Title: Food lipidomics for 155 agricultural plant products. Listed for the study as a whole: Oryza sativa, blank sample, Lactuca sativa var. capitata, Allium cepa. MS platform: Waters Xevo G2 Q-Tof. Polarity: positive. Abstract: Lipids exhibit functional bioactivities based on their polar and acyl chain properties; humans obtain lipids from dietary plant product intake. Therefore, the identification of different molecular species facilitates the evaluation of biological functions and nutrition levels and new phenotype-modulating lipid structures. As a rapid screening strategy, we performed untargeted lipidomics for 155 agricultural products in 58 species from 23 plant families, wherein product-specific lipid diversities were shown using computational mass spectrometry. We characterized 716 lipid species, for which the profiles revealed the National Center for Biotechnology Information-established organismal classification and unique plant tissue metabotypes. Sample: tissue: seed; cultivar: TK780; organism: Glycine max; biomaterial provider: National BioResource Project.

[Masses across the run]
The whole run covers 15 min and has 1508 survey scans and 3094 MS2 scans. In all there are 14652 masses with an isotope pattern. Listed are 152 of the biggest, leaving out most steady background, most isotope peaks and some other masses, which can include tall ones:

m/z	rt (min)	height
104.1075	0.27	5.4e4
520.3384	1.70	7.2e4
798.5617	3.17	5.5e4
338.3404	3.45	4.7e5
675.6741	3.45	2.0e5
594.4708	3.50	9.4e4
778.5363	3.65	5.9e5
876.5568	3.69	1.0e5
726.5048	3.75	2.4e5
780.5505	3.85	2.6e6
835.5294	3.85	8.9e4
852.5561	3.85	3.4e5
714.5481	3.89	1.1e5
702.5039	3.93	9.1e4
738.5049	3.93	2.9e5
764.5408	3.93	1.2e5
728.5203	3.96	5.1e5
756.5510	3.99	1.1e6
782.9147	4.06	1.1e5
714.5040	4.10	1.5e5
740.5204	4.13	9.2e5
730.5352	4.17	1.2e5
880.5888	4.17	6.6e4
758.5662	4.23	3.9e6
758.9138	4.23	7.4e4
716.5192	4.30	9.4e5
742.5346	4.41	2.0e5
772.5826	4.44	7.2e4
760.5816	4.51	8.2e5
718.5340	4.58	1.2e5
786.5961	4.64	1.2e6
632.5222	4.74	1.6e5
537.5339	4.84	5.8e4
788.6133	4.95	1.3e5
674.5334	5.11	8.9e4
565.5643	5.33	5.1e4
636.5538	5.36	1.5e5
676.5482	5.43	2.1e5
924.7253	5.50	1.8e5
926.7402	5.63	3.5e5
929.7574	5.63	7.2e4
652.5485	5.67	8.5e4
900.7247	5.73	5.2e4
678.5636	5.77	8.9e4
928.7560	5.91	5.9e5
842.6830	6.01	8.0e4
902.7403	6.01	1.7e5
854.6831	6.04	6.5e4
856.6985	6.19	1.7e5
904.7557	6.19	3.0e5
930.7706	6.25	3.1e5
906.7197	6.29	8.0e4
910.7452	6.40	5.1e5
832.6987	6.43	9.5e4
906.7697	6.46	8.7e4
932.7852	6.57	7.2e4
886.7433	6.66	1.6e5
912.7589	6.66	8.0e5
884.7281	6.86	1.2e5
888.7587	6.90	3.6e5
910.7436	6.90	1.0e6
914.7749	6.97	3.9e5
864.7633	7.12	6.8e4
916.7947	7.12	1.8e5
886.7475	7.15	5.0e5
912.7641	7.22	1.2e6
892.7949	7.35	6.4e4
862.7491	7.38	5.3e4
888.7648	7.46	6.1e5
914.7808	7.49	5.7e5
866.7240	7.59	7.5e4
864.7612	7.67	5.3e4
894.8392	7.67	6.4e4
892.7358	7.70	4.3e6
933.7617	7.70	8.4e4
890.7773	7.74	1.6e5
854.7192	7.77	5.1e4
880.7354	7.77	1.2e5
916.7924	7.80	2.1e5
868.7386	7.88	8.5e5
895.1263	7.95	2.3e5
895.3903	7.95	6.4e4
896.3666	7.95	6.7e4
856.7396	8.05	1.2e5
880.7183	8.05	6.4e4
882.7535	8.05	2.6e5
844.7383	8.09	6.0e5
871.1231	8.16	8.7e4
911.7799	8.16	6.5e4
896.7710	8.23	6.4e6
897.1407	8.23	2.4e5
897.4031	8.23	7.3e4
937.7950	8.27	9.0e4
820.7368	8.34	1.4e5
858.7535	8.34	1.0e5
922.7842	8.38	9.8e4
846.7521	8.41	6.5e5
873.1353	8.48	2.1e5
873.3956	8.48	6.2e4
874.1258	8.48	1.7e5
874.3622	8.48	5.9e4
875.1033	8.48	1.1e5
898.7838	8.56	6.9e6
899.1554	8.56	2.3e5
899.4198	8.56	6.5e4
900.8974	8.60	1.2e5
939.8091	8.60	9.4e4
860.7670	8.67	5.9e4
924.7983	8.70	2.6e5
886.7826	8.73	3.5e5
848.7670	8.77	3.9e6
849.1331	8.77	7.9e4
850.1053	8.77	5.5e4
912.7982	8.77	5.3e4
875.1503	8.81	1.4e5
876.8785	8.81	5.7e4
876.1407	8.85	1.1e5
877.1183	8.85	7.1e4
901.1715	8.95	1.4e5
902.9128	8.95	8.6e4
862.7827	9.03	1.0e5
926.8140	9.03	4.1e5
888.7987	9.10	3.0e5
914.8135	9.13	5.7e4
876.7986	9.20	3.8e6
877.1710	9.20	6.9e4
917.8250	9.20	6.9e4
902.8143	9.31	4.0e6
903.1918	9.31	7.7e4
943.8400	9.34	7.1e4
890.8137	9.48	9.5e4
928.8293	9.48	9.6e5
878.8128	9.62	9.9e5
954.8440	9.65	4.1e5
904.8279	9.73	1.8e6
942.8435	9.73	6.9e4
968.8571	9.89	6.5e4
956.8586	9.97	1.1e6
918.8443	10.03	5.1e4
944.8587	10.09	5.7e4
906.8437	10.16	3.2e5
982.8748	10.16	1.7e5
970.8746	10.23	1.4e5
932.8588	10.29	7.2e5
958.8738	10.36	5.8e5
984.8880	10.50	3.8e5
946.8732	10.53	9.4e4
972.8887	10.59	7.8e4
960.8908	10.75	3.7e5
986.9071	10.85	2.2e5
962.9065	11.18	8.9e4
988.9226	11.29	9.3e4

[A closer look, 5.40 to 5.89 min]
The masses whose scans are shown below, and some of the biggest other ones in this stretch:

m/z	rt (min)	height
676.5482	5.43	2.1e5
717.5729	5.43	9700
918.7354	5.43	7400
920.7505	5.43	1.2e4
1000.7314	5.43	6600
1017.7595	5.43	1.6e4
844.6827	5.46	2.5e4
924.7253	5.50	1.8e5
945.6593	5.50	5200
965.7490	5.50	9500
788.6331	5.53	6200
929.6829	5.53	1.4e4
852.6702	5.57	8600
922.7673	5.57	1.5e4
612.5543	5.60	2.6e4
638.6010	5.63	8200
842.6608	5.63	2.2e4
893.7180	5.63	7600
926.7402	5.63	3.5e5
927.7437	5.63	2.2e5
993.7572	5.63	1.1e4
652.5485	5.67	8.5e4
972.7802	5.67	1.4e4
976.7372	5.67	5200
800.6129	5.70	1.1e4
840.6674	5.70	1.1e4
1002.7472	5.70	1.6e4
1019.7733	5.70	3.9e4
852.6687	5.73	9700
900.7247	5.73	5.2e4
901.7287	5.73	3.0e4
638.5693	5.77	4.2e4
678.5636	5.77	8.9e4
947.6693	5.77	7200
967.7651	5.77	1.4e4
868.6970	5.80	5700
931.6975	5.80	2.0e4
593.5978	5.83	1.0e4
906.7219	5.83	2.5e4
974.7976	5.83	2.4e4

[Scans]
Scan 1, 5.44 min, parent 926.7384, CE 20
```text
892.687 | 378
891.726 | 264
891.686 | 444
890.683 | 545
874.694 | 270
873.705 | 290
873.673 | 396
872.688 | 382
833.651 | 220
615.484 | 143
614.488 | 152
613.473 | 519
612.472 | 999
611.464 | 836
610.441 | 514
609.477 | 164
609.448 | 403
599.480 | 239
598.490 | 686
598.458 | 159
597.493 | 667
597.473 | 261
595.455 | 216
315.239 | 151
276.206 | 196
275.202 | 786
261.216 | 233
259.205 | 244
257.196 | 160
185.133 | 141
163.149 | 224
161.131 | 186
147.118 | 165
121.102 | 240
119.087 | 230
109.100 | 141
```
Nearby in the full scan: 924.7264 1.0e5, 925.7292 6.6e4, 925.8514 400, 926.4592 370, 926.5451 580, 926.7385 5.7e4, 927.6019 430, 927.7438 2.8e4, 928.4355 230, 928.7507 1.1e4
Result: Ion formula probably C57H98NO8+. Likely class: Glycerolipids. What was isolated is the M+2 isotope of that ion.

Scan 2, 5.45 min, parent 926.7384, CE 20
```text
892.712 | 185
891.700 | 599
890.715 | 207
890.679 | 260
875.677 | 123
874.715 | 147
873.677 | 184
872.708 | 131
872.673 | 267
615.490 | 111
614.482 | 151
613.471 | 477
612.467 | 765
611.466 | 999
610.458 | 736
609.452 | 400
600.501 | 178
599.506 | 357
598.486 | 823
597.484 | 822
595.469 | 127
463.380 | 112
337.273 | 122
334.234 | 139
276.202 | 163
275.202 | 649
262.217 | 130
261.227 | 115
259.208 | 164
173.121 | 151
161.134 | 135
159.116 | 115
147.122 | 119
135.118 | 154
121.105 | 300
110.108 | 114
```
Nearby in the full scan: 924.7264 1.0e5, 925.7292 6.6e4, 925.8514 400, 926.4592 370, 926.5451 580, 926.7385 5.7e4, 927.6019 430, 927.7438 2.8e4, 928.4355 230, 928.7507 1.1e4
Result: The ion is C57H100NO8+. Likely class: Glycerolipids. A better scan would help confirm this.
Fragment ions: m/z 173.121 C12H15N+•; m/z 262.217 C17H28NO+; m/z 275.202 C18H27O2+; m/z 337.273 C21H37O3+; m/z 463.380 C29H51O4+; m/z 595.469 C39H63O4+; m/z 598.486 C38H64NO4+; m/z 599.506 C39H67O4+; m/z 600.501 C38H66NO4+; m/z 609.452 C39H61O5+; m/z 610.458 C39H62O5+•; m/z 611.466 C39H63O5+; m/z 872.708 C57H94NO5+ loss of 3 H2O; m/z 874.715 C53H96NO8+ loss of C4H4; m/z 892.712 C57H96O7+•

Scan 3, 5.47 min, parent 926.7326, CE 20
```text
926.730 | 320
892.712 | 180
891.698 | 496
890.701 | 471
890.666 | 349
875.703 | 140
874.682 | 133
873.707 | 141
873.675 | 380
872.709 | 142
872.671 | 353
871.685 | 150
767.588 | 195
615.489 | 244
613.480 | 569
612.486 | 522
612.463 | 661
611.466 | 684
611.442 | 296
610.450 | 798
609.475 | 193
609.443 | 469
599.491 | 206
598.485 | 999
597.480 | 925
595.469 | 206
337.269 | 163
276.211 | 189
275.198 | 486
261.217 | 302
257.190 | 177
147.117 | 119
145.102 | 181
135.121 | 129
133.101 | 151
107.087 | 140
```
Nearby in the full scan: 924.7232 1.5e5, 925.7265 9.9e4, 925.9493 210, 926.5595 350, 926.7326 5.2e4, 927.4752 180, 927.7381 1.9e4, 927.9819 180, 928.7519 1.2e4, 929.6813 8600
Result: The ion is C57H98NO8+. Likely class: Glycerolipids. What was isolated is the M+2 isotope of that ion.

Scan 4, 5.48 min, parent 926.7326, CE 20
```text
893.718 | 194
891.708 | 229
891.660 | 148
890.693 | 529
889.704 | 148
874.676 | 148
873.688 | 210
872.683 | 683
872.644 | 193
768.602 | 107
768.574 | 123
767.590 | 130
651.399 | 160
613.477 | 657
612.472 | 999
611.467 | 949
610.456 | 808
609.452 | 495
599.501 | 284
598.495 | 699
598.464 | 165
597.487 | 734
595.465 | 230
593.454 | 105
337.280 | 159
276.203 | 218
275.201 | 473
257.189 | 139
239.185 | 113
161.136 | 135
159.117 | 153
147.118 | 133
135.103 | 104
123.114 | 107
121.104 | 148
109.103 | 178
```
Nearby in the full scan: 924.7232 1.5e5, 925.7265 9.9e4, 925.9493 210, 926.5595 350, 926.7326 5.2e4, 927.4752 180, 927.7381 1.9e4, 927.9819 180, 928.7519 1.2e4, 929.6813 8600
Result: The ion is C57H98NO8+. Likely class: Glycerolipids. What was isolated is the M+2 isotope of that ion.

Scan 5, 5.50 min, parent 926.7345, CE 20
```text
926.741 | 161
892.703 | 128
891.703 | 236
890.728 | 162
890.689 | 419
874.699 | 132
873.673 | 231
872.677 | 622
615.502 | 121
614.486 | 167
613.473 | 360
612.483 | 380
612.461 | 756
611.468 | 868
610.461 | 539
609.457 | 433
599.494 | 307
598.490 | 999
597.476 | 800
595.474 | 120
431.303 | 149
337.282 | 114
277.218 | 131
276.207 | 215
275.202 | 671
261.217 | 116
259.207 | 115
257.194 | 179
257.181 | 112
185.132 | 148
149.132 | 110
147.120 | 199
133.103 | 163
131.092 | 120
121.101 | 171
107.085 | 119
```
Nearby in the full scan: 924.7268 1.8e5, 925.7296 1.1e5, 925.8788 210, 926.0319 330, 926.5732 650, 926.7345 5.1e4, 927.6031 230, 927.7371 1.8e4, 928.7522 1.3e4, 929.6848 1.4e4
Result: The ion is C57H100NO8+. Likely class: Glycerolipids. A better scan would help confirm this.
Fragment ions: m/z 107.085 C8H11+; m/z 121.101 C9H13+; m/z 149.132 C11H17+; m/z 185.132 C14H17+; m/z 259.207 C18H27O+; m/z 275.202 C18H27O2+; m/z 277.218 C18H29O2+; m/z 595.474 C39H63O4+; m/z 609.457 C35H63NO7+•; m/z 610.461 C39H62O5+•; m/z 611.468 C39H63O5+; m/z 612.461 C38H62NO5+; m/z 612.483 C35H66NO7+; m/z 613.473 C38H63NO5+•; m/z 615.502 C39H67O5+; m/z 874.699 C57H94O6+•; m/z 890.728 C57H96NO6+ loss of 2 H2O; m/z 891.703 C57H95O7+ loss of H2O + NH3; m/z 892.703 C56H94NO7+; m/z 926.741 C57H100NO8+ (precursor)

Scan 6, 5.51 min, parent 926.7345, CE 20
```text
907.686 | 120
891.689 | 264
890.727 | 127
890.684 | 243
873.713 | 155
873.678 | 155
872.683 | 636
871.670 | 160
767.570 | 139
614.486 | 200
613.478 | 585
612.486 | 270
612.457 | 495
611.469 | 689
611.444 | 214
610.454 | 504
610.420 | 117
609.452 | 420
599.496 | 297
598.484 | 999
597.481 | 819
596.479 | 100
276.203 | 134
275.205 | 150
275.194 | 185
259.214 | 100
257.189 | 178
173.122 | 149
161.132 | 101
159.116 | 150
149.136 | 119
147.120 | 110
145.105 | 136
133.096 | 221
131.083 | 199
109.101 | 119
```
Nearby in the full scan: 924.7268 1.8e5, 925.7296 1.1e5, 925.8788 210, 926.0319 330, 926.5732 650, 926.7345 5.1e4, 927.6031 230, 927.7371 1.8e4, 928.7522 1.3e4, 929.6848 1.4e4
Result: The ion is C57H100NO8+. A better scan would help confirm this.

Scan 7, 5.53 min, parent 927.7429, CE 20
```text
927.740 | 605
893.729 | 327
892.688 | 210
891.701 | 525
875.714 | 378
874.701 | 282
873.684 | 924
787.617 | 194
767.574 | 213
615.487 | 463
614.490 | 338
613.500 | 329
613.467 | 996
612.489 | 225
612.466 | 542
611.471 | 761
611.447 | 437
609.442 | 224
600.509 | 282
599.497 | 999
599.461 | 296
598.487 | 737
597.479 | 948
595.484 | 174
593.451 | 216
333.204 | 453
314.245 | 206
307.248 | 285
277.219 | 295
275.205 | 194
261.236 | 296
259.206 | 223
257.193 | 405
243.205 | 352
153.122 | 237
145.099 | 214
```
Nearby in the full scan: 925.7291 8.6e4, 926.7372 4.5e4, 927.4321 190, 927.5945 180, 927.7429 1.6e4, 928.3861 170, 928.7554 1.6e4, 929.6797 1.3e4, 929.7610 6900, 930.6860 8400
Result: Ion formula probably C56H99N2O8+. A better scan would help confirm this.
Fragment ions: m/z 259.206 C18H27O+; m/z 307.248 C16H35O5+; m/z 333.204 C15H29N2O6+; m/z 593.451 C34H61N2O6+; m/z 595.484 C38H63N2O3+; m/z 597.479 C38H63NO4+•; m/z 598.487 C38H64NO4+; m/z 599.461 C33H63N2O7+; m/z 599.497 C34H67N2O6+; m/z 609.442 C38H59NO5+•; m/z 611.471 C39H63O5+; m/z 612.489 C38H64N2O4+•; m/z 613.467 C35H65O8+; m/z 613.500 C36H69O7+; m/z 767.574 C47H77NO7+•; m/z 787.617 C47H83N2O7+; m/z 873.684 C56H91NO6+•; m/z 874.701 C52H94N2O8+•; m/z 927.740 C56H99N2O8+ (precursor)

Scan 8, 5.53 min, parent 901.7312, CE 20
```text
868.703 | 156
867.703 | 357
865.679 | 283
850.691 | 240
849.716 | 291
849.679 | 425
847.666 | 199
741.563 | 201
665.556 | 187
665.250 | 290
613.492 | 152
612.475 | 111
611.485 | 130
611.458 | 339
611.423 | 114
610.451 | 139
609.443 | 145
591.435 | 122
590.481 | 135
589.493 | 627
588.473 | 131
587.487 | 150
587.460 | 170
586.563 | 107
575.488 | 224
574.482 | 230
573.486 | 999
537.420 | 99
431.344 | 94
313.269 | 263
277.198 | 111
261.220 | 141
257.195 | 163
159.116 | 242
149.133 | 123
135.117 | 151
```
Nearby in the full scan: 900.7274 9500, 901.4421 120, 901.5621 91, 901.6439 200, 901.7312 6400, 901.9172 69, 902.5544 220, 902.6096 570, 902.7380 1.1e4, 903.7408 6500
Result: Small ions: 149.133 C11H17+, 135.117 C10H15+.

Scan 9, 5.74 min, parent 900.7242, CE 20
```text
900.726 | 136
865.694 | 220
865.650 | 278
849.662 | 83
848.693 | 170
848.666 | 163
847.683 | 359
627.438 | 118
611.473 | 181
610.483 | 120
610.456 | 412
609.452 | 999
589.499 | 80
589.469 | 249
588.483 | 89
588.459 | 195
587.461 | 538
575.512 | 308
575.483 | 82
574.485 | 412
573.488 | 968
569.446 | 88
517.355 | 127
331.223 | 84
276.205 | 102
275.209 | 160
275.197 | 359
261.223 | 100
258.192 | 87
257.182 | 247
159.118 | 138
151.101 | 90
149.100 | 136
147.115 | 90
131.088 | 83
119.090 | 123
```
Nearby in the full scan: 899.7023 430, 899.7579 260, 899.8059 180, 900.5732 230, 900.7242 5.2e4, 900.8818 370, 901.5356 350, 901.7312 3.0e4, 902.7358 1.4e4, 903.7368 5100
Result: Ion formula probably C55H98NO8+. A better scan would help confirm this.
Fragment ions: m/z 261.223 C18H29O+; m/z 517.355 C31H49O6+; m/z 573.488 C37H65O4+; m/z 574.485 C36H64NO4+; m/z 588.483 C33H66NO7+; m/z 589.469 C33H65O8+; m/z 610.483 C39H64NO4+; m/z 611.473 C35H65NO7+•; m/z 847.683 C55H91O6+ loss of 2 H2O + NH3; m/z 848.693 C51H94NO8+ loss of C4H4; m/z 865.694 C55H93O7+ loss of H2O + NH3; m/z 900.726 C55H98NO8+ (precursor)

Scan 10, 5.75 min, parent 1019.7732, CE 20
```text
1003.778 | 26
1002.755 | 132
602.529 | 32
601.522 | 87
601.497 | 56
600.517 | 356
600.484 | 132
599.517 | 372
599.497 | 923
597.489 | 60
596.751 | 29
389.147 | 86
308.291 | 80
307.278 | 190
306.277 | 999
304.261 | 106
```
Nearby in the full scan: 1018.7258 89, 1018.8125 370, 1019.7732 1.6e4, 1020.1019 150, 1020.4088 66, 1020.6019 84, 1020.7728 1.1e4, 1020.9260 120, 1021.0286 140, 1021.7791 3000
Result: Likely formula C59H104NO9P ([M+NH4]+, ion C59H108N2O9P+). This ion alone may not settle the call.
Fragment ions: m/z 600.517 C35H70NO6+; m/z 1002.755 C59H105NO9P+ loss of NH3

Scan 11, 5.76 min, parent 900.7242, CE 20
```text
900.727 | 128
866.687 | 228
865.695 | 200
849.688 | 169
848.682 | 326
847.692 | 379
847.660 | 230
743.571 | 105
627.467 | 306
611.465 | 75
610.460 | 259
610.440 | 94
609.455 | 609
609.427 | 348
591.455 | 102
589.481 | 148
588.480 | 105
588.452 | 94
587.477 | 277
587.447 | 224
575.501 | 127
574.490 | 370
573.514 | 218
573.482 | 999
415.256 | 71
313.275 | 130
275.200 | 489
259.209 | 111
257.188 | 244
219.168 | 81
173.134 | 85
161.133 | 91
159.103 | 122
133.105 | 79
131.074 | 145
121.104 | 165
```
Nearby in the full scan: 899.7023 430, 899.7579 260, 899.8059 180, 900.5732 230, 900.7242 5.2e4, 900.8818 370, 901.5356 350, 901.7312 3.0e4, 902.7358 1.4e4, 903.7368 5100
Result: Ion formula probably C55H98NO8+.
Fragment ions: m/z 161.133 C12H17+; m/z 173.134 C13H17+; m/z 257.188 C18H25O+; m/z 275.200 C18H27O2+; m/z 313.275 C19H37O3+; m/z 573.514 C37H67NO3+•; m/z 575.501 C37H67O4+; m/z 589.481 C37H65O5+; m/z 609.427 C34H59NO8+•; m/z 627.467 C35H65NO8+•; m/z 743.571 C45H77NO7+•; m/z 847.692 C51H93NO8+•; m/z 848.682 C54H90NO6+; m/z 849.688 C54H91NO6+•; m/z 865.695 C55H93O7+ loss of H2O + NH3; m/z 866.687 C54H92NO7+; m/z 900.727 C55H98NO8+ (precursor)

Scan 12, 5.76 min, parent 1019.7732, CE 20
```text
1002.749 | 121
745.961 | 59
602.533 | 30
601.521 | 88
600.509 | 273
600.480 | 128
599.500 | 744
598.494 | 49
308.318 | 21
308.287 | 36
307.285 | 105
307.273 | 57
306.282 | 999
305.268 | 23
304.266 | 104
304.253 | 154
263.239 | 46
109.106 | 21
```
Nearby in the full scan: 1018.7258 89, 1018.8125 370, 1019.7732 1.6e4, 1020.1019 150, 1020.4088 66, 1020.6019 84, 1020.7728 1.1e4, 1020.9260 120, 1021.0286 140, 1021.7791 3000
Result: The ion is C59H108N2O9P+.

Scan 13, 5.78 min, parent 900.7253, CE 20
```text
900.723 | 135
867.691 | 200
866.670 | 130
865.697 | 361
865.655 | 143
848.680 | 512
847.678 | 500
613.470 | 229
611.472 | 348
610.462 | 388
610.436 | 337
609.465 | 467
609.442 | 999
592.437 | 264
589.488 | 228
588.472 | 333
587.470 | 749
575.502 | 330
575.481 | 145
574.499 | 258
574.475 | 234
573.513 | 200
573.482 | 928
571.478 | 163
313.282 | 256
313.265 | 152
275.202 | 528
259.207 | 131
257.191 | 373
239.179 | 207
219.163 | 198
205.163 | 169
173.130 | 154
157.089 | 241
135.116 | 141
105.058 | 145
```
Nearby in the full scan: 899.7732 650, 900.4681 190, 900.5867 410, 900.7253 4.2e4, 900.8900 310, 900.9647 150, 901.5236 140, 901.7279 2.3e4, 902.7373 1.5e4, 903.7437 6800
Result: Ion formula probably C55H98NO8+.
Fragment ions: m/z 135.116 C10H15+; m/z 157.089 C11H11N+•; m/z 219.163 C14H21NO+•; m/z 239.179 C18H23+; m/z 257.191 C18H25O+; m/z 259.207 C18H27O+; m/z 275.202 C18H27O2+; m/z 573.513 C37H67NO3+•; m/z 574.499 C37H66O4+•; m/z 575.502 C37H67O4+; m/z 587.470 C37H63O5+; m/z 592.437 C35H60O7+•; m/z 610.462 C39H62O5+•; m/z 611.472 C35H65NO7+•; m/z 613.470 C35H65O8+; m/z 847.678 C55H91O6+ loss of 2 H2O + NH3; m/z 848.680 C54H90NO6+; m/z 867.691 C54H93NO7+•; m/z 900.723 C55H98NO8+ (precursor)

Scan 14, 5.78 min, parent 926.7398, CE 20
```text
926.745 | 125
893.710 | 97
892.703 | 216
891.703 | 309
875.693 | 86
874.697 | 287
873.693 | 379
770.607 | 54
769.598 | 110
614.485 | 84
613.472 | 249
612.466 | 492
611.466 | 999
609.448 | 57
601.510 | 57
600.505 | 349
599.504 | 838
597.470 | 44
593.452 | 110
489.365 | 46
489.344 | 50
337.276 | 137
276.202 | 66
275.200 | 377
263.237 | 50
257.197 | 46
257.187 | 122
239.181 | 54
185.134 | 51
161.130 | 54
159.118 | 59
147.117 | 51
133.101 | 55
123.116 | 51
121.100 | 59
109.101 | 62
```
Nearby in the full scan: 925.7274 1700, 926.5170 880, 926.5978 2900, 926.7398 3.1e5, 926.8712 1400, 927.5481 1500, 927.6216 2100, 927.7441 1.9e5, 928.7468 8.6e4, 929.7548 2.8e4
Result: The ion is C57H100NO8+. Likely class: Glycerolipids.
Fragment ions: m/z 109.101 C8H13+; m/z 121.100 C9H13+; m/z 123.116 C9H15+; m/z 133.101 C10H13+; m/z 147.117 C11H15+; m/z 239.181 C18H23+; m/z 263.237 C18H31O+; m/z 275.200 C18H27O2+; m/z 489.344 C26H49O8+; m/z 597.470 C35H65O7+; m/z 599.504 C39H67O4+; m/z 609.448 C39H61O5+; m/z 611.466 C39H63O5+; m/z 612.466 C38H62NO5+; m/z 769.598 C48H81O7+; m/z 873.693 C57H93O6+ loss of 2 H2O + NH3; m/z 874.697 C56H92NO6+; m/z 891.703 C57H95O7+ loss of H2O + NH3; m/z 892.703 C56H94NO7+; m/z 926.745 C57H100NO8+ (precursor)

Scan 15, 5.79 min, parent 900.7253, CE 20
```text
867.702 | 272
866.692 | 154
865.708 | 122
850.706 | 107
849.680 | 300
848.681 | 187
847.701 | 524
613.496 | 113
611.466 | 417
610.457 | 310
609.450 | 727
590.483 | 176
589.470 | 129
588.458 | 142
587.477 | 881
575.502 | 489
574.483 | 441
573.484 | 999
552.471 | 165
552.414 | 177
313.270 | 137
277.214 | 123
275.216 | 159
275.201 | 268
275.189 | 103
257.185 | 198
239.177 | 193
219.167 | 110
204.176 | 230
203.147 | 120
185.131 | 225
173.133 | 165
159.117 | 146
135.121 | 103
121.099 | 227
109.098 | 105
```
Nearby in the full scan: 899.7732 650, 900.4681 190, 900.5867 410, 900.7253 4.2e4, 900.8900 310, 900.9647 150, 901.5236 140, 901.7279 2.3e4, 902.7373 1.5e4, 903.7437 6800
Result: Tentatively the lipid HexCer 49:5;O3 (C55H99NO9, [M+H-H2O]+).
Fragment ions: m/z 159.117 C12H15+; m/z 173.133 C13H17+; m/z 204.176 C14H22N+; m/z 275.189 C17H25NO2+•; m/z 275.201 C18H27O2+; m/z 552.414 C36H56O4+•; m/z 573.484 C37H65O4+; m/z 574.483 C36H64NO4+; m/z 575.502 C37H67O4+; m/z 589.470 C33H65O8+; m/z 610.457 C39H62O5+•; m/z 611.466 C39H63O5+; m/z 847.701 C52H95O8+ loss of C3H3N; m/z 848.681 C54H90NO6+; m/z 849.680 C54H91NO6+•; m/z 866.692 C54H92NO7+

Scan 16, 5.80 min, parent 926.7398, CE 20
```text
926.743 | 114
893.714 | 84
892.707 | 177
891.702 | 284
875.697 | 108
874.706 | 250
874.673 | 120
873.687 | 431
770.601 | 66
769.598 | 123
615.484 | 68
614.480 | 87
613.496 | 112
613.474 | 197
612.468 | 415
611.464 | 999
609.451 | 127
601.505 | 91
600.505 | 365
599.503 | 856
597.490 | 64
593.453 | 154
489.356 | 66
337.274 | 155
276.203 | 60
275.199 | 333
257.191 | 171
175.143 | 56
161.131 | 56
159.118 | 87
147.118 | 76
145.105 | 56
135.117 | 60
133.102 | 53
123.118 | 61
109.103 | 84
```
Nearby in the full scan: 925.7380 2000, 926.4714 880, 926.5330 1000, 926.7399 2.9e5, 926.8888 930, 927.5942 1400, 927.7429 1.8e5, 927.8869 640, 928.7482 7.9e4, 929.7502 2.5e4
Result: The ion is C57H100NO8+. Likely class: Glycerolipids.
Fragment ions: m/z 133.102 C10H13+; m/z 135.117 C10H15+; m/z 257.191 C18H25O+; m/z 275.199 C18H27O2+; m/z 337.274 C21H37O3+; m/z 489.356 C30H49O5+; m/z 593.453 C39H61O4+; m/z 597.490 C39H65O4+; m/z 599.503 C39H67O4+; m/z 609.451 C39H61O5+; m/z 611.464 C39H63O5+; m/z 615.484 C35H67O8+; m/z 769.598 C48H81O7+; m/z 874.706 C57H94O6+•; m/z 875.697 C56H93NO6+•; m/z 891.702 C57H95O7+ loss of H2O + NH3; m/z 892.707 C56H94NO7+; m/z 926.743 C57H100NO8+ (precursor)

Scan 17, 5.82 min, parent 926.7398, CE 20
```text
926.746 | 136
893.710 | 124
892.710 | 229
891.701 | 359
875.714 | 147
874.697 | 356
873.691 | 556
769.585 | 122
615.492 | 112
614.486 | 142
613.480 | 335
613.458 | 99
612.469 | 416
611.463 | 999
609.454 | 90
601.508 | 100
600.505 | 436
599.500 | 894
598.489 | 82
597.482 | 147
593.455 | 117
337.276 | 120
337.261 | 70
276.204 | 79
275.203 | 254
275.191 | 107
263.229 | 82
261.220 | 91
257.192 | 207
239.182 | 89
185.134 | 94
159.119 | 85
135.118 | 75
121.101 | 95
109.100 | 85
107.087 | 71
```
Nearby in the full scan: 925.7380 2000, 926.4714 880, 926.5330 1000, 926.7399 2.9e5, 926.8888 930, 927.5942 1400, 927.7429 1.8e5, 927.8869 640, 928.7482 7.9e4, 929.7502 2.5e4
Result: Ion formula probably C57H100NO8+. A better scan would help confirm this.

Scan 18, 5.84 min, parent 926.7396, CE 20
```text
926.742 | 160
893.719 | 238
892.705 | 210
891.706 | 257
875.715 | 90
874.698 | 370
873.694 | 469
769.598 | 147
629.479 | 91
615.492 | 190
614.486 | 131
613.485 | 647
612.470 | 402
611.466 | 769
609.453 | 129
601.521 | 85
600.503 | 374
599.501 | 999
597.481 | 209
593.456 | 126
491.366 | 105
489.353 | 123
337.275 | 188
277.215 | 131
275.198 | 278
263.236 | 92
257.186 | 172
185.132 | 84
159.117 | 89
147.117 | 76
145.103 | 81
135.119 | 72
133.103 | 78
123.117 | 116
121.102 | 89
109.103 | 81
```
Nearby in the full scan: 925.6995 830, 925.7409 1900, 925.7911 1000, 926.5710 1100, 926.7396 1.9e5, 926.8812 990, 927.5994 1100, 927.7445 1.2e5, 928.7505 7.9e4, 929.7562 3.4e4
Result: The ion is C57H100NO8+. Likely class: Glycerolipids.
Fragment ions: m/z 123.117 C9H15+; m/z 147.117 C11H15+; m/z 159.117 C12H15+; m/z 185.132 C14H17+; m/z 263.236 C18H31O+; m/z 277.215 C18H29O2+; m/z 337.275 C21H37O3+; m/z 489.353 C37H45+; m/z 491.366 C37H47+; m/z 593.456 C39H61O4+; m/z 599.501 C39H67O4+; m/z 601.521 C39H69O4+; m/z 609.453 C39H61O5+; m/z 611.466 C39H63O5+; m/z 613.485 C39H65O5+; m/z 629.479 C39H65O6+; m/z 769.598 C48H81O7+; m/z 873.694 C57H93O6+ loss of 2 H2O + NH3; m/z 891.706 C57H95O7+ loss of H2O + NH3; m/z 892.705 C56H94NO7+; m/z 926.742 C57H100NO8+ (precursor)

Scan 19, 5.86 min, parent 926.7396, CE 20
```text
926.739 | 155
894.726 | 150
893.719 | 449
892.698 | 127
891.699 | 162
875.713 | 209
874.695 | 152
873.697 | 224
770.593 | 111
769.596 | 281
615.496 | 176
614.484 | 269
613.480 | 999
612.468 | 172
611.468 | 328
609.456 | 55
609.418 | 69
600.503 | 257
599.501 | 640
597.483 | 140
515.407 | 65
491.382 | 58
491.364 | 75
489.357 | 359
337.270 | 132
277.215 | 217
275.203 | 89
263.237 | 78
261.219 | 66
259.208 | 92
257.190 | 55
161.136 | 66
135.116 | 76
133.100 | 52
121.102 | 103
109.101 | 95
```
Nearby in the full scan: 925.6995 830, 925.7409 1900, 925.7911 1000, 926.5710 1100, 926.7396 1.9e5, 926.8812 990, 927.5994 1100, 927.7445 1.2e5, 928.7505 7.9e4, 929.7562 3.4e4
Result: Ion formula probably C57H100NO8+. Likely class: Glycerolipids.
Fragment ions: m/z 109.101 C8H13+; m/z 121.102 C9H13+; m/z 133.100 C10H13+; m/z 135.116 C10H15+; m/z 257.190 C18H25O+; m/z 263.237 C18H31O+; m/z 277.215 C18H29O2+; m/z 489.357 C30H49O5+; m/z 515.407 C33H55O4+; m/z 599.501 C39H67O4+; m/z 611.468 C39H63O5+; m/z 613.480 C39H65O5+; m/z 615.496 C39H67O5+; m/z 769.596 C48H81O7+; m/z 770.593 C47H80NO7+; m/z 873.697 C57H93O6+ loss of 2 H2O + NH3; m/z 874.695 C56H92NO6+; m/z 892.698 C56H94NO7+; m/z 926.739 C57H100NO8+ (precursor)

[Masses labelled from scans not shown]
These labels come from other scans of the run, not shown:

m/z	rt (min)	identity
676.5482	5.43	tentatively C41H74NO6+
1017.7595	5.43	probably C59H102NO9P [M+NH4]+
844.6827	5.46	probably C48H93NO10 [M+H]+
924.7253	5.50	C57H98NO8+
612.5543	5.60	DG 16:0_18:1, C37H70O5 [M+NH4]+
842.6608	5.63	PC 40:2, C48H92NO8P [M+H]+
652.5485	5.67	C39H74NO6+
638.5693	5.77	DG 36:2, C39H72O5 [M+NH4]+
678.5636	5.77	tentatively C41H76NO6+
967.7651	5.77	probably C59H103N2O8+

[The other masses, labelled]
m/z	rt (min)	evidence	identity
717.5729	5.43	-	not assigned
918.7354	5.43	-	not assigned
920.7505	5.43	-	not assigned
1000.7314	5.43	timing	probably [M+H]+ of the molecule that gives 1017.7595 (C59H102NO9P)
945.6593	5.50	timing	probably [M+K]+ of the molecule that gives 924.7253 (C57H94O8)
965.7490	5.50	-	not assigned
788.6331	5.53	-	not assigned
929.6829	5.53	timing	probably [M+Na]+ of the molecule that gives 924.7253 (C57H94O8)
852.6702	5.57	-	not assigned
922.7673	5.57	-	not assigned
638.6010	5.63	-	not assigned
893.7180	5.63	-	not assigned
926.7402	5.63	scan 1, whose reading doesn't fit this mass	not assigned
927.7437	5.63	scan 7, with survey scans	probably an isotope peak of 926.7402, and not the ion that its scan alone suggests
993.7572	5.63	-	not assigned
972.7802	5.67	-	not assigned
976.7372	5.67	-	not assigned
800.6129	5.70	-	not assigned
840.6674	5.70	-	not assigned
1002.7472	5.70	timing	probably [M+H]+ of the molecule that gives 1019.7733 (C59H104NO9P)
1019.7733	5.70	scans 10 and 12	probably C59H104NO9P [M+NH4]+
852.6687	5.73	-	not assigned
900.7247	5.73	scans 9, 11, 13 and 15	tentatively HexCer 49:5;O3, C55H99NO9 [M+H-H2O]+
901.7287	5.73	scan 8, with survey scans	probably an isotope peak of 900.7247
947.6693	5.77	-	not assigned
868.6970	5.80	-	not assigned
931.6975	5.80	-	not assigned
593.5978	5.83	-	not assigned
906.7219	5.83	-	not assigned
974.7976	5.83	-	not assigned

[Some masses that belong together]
- At 5.43 min, 2 masses probably come from one molecule, C59H102NO9P: 1017.7595 [M+NH4]+ and 1000.7314 [M+H]+.
- At 5.50 min, 3 masses probably come from one molecule, C57H94O8: 924.7253 [M+NH4]+, 929.6829 [M+Na]+ and 945.6593 [M+K]+.
- At 5.70 min, 2 masses probably come from one molecule, C59H104NO9P: 1019.7733 [M+NH4]+ and 1002.7472 [M+H]+.